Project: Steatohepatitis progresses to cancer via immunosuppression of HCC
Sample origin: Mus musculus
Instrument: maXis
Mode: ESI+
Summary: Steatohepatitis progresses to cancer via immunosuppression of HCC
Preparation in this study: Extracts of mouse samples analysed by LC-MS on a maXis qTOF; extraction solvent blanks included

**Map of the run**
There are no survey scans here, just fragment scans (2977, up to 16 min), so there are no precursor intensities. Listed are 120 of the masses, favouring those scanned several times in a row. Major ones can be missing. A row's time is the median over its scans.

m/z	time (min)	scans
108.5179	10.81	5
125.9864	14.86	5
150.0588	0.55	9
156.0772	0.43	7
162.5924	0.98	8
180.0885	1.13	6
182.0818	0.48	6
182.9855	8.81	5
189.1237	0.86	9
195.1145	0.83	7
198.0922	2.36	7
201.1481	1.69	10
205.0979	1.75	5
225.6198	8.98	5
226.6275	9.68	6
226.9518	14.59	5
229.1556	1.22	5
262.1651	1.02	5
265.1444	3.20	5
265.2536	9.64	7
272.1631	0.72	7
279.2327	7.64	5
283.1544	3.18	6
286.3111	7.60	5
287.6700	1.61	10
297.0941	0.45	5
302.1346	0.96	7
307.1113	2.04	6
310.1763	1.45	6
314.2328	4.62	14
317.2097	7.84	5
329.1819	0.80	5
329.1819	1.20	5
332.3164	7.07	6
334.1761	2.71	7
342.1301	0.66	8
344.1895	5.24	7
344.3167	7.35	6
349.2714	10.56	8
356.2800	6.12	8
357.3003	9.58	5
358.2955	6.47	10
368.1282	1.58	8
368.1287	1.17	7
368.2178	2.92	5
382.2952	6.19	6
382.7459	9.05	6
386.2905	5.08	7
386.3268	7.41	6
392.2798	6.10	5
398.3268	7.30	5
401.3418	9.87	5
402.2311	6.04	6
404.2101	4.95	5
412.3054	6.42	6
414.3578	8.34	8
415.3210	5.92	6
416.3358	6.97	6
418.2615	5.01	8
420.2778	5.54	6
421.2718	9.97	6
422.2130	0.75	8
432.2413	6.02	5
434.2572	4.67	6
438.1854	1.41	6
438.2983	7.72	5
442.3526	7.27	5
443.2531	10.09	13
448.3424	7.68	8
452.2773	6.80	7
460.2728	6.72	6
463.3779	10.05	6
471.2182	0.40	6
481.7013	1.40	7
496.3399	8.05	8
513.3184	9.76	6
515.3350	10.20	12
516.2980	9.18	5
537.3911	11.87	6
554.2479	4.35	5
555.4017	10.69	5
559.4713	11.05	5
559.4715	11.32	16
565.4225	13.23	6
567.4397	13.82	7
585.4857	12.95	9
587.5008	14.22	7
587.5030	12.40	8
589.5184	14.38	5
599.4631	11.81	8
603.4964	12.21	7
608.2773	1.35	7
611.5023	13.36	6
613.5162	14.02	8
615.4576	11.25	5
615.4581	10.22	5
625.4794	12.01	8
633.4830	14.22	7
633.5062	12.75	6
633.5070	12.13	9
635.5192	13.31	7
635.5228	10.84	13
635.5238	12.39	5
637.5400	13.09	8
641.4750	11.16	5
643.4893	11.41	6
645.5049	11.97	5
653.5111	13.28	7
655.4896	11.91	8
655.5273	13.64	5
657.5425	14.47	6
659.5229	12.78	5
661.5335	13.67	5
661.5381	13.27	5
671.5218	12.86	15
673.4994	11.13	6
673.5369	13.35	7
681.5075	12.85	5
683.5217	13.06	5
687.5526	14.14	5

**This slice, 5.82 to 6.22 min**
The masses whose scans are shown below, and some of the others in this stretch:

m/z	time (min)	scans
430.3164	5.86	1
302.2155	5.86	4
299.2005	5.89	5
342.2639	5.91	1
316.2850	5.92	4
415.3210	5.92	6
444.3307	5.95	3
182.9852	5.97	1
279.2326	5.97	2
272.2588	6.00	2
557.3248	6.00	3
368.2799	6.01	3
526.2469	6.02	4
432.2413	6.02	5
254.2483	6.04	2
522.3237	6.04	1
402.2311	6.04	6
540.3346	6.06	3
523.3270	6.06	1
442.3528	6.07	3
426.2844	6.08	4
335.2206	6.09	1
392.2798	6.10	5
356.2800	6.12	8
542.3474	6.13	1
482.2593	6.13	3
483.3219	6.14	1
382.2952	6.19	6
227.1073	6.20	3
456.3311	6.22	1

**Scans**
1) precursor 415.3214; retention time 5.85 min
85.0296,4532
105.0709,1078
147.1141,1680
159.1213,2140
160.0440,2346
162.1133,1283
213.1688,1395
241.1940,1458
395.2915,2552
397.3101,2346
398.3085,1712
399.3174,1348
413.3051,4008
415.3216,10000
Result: Ion formula C27H43O3+; adduct and structure open.

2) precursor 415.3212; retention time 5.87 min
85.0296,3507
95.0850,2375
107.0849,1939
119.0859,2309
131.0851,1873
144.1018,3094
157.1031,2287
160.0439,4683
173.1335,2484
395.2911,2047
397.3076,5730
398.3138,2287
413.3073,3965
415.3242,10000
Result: Ion formula C27H43O3+; adduct and structure open.

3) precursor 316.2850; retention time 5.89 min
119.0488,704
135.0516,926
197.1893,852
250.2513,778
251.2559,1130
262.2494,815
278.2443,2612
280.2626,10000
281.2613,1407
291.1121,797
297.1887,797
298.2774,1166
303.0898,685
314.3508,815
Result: Ion formula C18H38NO3+; adduct and structure open.
Chance of each structure for C18H37NO3 [M+H]+: 0.13 Prosopine, CC(O)CCCCCCCCCCC1CCC(O)C(CO)N1 | 0.87 not listed
Fragment ions: 197.1893 C13H25O+ | 280.2626 C18H34NO+ loss of 2 H2O

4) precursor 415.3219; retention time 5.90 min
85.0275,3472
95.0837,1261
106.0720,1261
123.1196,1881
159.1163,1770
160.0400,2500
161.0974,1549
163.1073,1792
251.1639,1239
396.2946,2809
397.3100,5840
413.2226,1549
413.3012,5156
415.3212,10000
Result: Best ion formula, uncertain: C27H43O3+.

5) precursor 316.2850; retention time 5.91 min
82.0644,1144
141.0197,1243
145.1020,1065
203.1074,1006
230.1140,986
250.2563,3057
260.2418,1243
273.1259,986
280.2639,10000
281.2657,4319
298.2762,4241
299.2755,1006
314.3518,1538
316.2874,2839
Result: Ion formula C18H38NO3+; adduct and structure open.
Fragment ions: 82.0644 C5H8N+ | 145.1020 C11H13+ | 280.2639 C18H34NO+ loss of 2 H2O | 298.2762 C18H36NO2+ loss of H2O | 316.2874 C18H38NO3+ (precursor)

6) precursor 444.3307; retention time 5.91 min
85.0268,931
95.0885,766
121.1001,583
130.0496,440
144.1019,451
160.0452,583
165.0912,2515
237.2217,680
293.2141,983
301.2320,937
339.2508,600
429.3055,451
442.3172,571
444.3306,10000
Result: Fragments with one fitting formula: 130.0496 C5H8NO3+.

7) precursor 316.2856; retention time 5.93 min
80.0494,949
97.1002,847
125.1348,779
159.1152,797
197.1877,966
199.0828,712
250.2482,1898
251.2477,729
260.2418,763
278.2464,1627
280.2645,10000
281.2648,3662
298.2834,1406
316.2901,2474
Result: Best ion formula, uncertain: C18H38NO3+.
Fragment ions: 80.0494 C5H6N+ | 97.1002 C7H13+ | 280.2645 C18H34NO+ loss of 2 H2O

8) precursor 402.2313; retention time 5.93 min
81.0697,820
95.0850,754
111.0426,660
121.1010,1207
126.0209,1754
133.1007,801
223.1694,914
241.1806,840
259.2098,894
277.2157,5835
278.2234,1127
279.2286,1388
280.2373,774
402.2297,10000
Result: Best ion formula, uncertain: C20H36NO5S+.
Fragment ions: 81.0697 C6H9+ | 95.0850 C7H11+ | 121.1010 C9H13+ | 133.1007 C10H13+ | 223.1694 C14H23O2+ | 241.1806 C14H25O3+ | 259.2098 C15H31OS+ | 277.2157 C18H29O2+ | 278.2234 C18H30O2+• | 402.2297 C20H36NO5S+ (precursor)

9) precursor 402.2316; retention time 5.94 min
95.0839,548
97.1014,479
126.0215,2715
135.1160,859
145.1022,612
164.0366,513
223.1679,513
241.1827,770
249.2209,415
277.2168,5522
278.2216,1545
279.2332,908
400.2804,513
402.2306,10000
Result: C20H36NO5S+; most likely C20H35NO5S as [M+H]+. No structure assigned. A better scan would help confirm this.
Fragment ions: 97.1014 C7H13+ | 126.0215 C2H8NO3S+ | 135.1160 C10H15+ | 145.1022 C11H13+ | 164.0366 C5H10NO3S+ | 223.1679 C14H23O2+ | 241.1827 C17H23N+• | 249.2209 C17H29O+ | 277.2168 C18H29O2+ | 279.2332 C18H31O2+ | 402.2306 C20H36NO5S+ (precursor)

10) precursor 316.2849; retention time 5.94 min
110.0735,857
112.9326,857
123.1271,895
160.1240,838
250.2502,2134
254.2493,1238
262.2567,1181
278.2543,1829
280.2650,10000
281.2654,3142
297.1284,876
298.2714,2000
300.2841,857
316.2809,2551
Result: Ion formula C18H38NO3+; adduct and structure open.
Fragment ions: 254.2493 C16H32NO+ loss of C2H6O2 | 280.2650 C18H34NO+ loss of 2 H2O

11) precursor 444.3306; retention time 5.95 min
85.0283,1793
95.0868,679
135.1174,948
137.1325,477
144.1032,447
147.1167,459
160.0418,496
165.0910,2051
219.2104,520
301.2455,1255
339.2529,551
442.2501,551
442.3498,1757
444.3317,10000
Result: CAR 17:1;O2, C24H45NO6, [M+H]+; acylcarnitine by its class-specific fragments.
Fragment ions: 85.0283 C4H5O2+ | 135.1174 C10H15+ | 137.1325 C10H17+ | 147.1167 C11H15+ | 165.0910 C10H13O2+ | 219.2104 C16H27+ | 339.2529 C20H35O4+ | 444.3317 C24H46NO6+ (precursor)

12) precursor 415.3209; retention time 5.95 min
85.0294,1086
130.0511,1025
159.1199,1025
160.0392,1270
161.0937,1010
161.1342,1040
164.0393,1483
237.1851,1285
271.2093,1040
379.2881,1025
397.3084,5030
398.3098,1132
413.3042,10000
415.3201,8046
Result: Ion formula C27H43O3+; adduct and structure open.

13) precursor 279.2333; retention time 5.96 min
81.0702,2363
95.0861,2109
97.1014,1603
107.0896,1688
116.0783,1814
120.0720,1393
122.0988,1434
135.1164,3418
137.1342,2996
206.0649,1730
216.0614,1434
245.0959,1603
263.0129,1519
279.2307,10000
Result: Best ion formula, uncertain: C18H31O2+. Some main peaks are unassigned, so the spectrum may be mixed.

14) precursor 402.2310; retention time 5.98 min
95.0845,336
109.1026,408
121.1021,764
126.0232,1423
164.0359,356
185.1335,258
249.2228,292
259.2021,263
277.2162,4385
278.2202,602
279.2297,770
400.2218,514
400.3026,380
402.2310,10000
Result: C20H36NO5S+; most likely C20H35NO5S as [M+H]+. No structure assigned.
Fragment ions: 95.0845 C7H11+ | 121.1021 C9H13+ | 126.0232 C2H8NO3S+ | 185.1335 C14H17+ | 249.2228 C17H29O+ | 277.2162 C18H29O2+ | 402.2310 C20H36NO5S+ (precursor)

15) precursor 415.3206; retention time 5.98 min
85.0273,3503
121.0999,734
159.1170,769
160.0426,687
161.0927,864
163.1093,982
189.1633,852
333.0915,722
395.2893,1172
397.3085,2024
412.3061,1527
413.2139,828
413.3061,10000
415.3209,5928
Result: Ion formula C27H43O3+; adduct and structure open.

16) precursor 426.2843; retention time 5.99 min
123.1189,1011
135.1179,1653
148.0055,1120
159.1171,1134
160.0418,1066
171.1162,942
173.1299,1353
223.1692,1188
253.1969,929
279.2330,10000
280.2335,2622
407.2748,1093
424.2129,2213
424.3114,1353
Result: Best ion formula, uncertain: C23H40NO6+.
Fragment ions: 135.1179 C10H15+ | 159.1171 C12H15+ | 171.1162 C13H15+ | 223.1692 C14H23O2+ | 279.2330 C18H31O2+

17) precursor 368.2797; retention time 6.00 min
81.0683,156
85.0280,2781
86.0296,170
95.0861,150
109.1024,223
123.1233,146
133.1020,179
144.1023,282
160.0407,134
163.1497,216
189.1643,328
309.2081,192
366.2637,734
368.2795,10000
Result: Lipid: CAR 14:2 (C21H37NO4, [M+H]+).
Fragment ions: 85.0280 C4H5O2+ | 95.0861 C7H11+ | 109.1024 C8H13+ | 133.1020 C10H13+ | 144.1023 C7H14NO2+ | 189.1643 C14H21+ | 309.2081 C18H29O4+ loss of C3H9N | 368.2795 C21H38NO4+ (precursor)

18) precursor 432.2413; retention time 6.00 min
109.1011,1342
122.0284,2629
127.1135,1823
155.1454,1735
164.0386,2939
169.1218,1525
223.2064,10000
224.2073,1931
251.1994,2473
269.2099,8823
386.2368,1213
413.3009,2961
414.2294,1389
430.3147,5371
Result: C21H38NO6S+; most likely C21H37NO6S as [M+H]+. No structure assigned. Class: Carboxylic acids and derivatives.
Fragment ions: 109.1011 C8H13+ | 164.0386 C5H10NO3S+ | 169.1218 C10H17O2+ | 223.2064 C15H27O+ | 251.1994 C16H27O2+ | 269.2099 C16H29O3+ | 386.2368 C20H36NO4S+ loss of CH2O2 | 414.2294 C21H36NO5S+ loss of H2O

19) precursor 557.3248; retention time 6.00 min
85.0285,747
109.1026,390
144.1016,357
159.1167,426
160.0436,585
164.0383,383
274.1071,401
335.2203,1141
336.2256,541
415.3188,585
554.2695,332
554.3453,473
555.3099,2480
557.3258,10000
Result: Fragments with one fitting formula: 159.1167 C12H15+, 85.0285 C4H5O2+.

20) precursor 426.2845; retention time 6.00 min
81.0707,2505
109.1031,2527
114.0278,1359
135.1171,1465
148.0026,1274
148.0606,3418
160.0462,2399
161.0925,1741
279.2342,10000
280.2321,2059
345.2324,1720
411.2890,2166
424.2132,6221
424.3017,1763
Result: Best ion formula, uncertain: C23H40NO6+.

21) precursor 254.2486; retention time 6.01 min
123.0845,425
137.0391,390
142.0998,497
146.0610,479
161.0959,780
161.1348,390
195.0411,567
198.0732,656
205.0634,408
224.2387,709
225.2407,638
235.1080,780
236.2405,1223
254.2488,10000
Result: Best ion formula, uncertain: C16H32NO+. A better scan would help confirm this.

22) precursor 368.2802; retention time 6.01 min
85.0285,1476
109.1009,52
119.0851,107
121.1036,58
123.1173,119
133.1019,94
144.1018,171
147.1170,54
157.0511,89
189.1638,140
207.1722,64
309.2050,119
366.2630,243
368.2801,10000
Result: Fragments are those of a acylcarnitine. Mass fits CAR 14:2, C21H37NO4, as [M+H]+. The chain is known only by its carbons and double bonds.
Fragment ions: 85.0285 C4H5O2+ | 119.0851 C9H11+ | 123.1173 C9H15+ | 133.1019 C10H13+ | 144.1018 C7H14NO2+ | 189.1638 C14H21+ | 309.2050 C18H29O4+ loss of C3H9N | 368.2801 C21H38NO4+ (precursor)

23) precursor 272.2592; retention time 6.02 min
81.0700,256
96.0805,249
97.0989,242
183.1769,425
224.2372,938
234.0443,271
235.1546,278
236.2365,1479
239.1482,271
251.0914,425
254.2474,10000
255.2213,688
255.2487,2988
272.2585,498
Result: C16H34NO2+; most likely C16H33NO2 as [M+H]+. No structure assigned. A better scan would help confirm this.
Fragment ions: 224.2372 C15H30N+ loss of CH4O2 | 236.2365 C16H30N+ loss of 2 H2O | 254.2474 C16H32NO+ loss of H2O | 272.2585 C16H34NO2+ (precursor)

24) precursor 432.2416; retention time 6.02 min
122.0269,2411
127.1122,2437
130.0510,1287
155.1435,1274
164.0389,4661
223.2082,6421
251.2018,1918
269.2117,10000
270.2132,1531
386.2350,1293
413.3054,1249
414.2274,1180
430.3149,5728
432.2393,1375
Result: C21H38NO6S+; most likely C21H37NO6S as [M+H]+. No structure assigned.
Fragment ions: 122.0269 C3H8NO2S+ | 127.1122 C8H15O+ | 130.0510 C5H8NO3+ | 155.1435 C10H19O+ | 164.0389 C5H10NO3S+ | 251.2018 C16H27O2+ | 269.2117 C16H29O3+ | 386.2350 C20H36NO4S+ loss of CH2O2 | 432.2393 C21H38NO6S+ (precursor)

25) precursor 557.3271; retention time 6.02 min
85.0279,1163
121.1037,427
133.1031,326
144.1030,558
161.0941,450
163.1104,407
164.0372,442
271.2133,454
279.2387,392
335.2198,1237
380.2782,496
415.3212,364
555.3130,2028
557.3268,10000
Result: Fragments with one fitting formula: 144.1030 C7H14NO2+, 85.0279 C4H5O2+.

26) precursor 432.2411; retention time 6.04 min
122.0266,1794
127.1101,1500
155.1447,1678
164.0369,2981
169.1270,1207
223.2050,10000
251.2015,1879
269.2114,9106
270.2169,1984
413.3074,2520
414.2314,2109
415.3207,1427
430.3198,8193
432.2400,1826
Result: C21H38NO6S+; most likely C21H37NO6S as [M+H]+. No structure assigned.
Fragment ions: 122.0266 C3H8NO2S+ | 164.0369 C5H10NO3S+ | 223.2050 C15H27O+ | 251.2015 C16H27O2+ | 269.2114 C16H29O3+ | 414.2314 C21H36NO5S+ loss of H2O | 432.2400 C21H38NO6S+ (precursor)

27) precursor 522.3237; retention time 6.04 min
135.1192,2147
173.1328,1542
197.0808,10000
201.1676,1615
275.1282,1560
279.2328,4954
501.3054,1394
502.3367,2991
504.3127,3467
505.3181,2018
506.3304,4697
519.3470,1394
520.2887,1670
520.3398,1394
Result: Best ion formula, uncertain: C29H48NO5S+. Another ion of the same compound would help confirm this.

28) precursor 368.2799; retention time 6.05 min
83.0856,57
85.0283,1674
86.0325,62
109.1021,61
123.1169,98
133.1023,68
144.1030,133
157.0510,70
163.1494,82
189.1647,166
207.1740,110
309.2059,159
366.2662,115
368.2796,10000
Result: [M+H]+ of CAR 14:2, C21H37NO4 (rule-based lipid annotation).
Fragment ions: 85.0283 C4H5O2+ | 123.1169 C9H15+ | 133.1023 C10H13+ | 144.1030 C7H14NO2+ | 163.1494 C12H19+ | 189.1647 C14H21+ | 207.1740 C14H23O+ | 309.2059 C18H29O4+ loss of C3H9N | 368.2796 C21H38NO4+ (precursor)

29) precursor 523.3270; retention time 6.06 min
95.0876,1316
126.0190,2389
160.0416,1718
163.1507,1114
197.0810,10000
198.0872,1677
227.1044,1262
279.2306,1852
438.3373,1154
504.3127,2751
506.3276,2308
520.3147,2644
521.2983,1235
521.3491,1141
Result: Best ion formula, uncertain: C29H47O8+.

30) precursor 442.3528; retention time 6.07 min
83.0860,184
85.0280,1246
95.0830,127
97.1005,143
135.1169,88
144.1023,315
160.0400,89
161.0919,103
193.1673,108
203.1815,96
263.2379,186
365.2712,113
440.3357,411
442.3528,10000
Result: Lipid: CAR 18:1;O (C25H47NO5, [M+H]+).
Fragment ions: 83.0860 C6H11+ | 85.0280 C4H5O2+ | 97.1005 C7H13+ | 135.1169 C10H15+ | 144.1023 C7H14NO2+ | 263.2379 C18H31O+ | 365.2712 C22H37O4+ | 442.3528 C25H48NO5+ (precursor)

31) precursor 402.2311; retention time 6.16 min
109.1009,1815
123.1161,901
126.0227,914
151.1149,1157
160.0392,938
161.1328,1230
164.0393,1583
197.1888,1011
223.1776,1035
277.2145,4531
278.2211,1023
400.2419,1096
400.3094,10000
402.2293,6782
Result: Best ion formula, uncertain: C20H36NO5S+. A better scan would help confirm this.

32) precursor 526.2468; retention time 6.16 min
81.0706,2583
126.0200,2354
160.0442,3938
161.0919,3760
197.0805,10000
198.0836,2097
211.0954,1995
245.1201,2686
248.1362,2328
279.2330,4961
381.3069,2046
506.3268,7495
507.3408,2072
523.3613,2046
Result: Fragments with one fitting formula: 161.0919 C6H13N2O3+, 81.0706 C6H9+.

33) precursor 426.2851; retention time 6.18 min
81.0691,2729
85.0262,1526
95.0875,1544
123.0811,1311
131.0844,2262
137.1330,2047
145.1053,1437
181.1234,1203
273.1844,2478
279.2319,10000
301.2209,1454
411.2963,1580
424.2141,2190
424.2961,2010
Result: Best ion formula, uncertain: C23H40NO6+.
Fragment ions: 81.0691 C6H9+ | 123.0811 C8H11O+ | 137.1330 C10H17+ | 181.1234 C11H17O2+ | 279.2319 C18H31O2+

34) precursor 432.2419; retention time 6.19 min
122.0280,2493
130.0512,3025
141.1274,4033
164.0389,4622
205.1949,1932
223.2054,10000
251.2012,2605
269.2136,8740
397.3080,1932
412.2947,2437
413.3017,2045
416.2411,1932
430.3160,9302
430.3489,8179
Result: Best ion formula, uncertain: C21H38NO6S+.

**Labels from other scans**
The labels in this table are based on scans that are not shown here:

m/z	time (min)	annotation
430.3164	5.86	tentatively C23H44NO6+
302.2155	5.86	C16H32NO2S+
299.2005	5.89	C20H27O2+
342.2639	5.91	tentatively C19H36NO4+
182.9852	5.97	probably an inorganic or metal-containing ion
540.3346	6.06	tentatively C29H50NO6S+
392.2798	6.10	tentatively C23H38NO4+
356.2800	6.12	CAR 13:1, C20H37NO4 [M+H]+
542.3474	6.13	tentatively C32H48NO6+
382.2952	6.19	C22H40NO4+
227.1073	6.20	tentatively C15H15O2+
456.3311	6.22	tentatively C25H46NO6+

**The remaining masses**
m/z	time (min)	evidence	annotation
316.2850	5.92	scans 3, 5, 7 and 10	C18H38NO3+
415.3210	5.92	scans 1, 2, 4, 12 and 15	probably C27H43O3+
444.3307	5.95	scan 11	CAR 17:1;O2, C24H45NO6 [M+H]+
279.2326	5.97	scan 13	tentatively C18H31O2+ (the spectrum may be mixed)
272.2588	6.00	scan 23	probably C16H33NO2 [M+H]+
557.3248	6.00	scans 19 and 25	unknown
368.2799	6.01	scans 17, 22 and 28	CAR 14:2, C21H37NO4 [M+H]+
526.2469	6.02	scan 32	unknown
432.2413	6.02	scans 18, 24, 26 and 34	probably C21H37NO6S [M+H]+
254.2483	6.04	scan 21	tentatively C16H32NO+
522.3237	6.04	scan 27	tentatively C29H48NO5S+
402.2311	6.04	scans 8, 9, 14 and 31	probably C20H35NO5S [M+H]+
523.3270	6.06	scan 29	tentatively C29H47O8+
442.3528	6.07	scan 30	CAR 18:1;O, C25H47NO5 [M+H]+
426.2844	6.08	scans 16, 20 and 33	tentatively C23H40NO6+
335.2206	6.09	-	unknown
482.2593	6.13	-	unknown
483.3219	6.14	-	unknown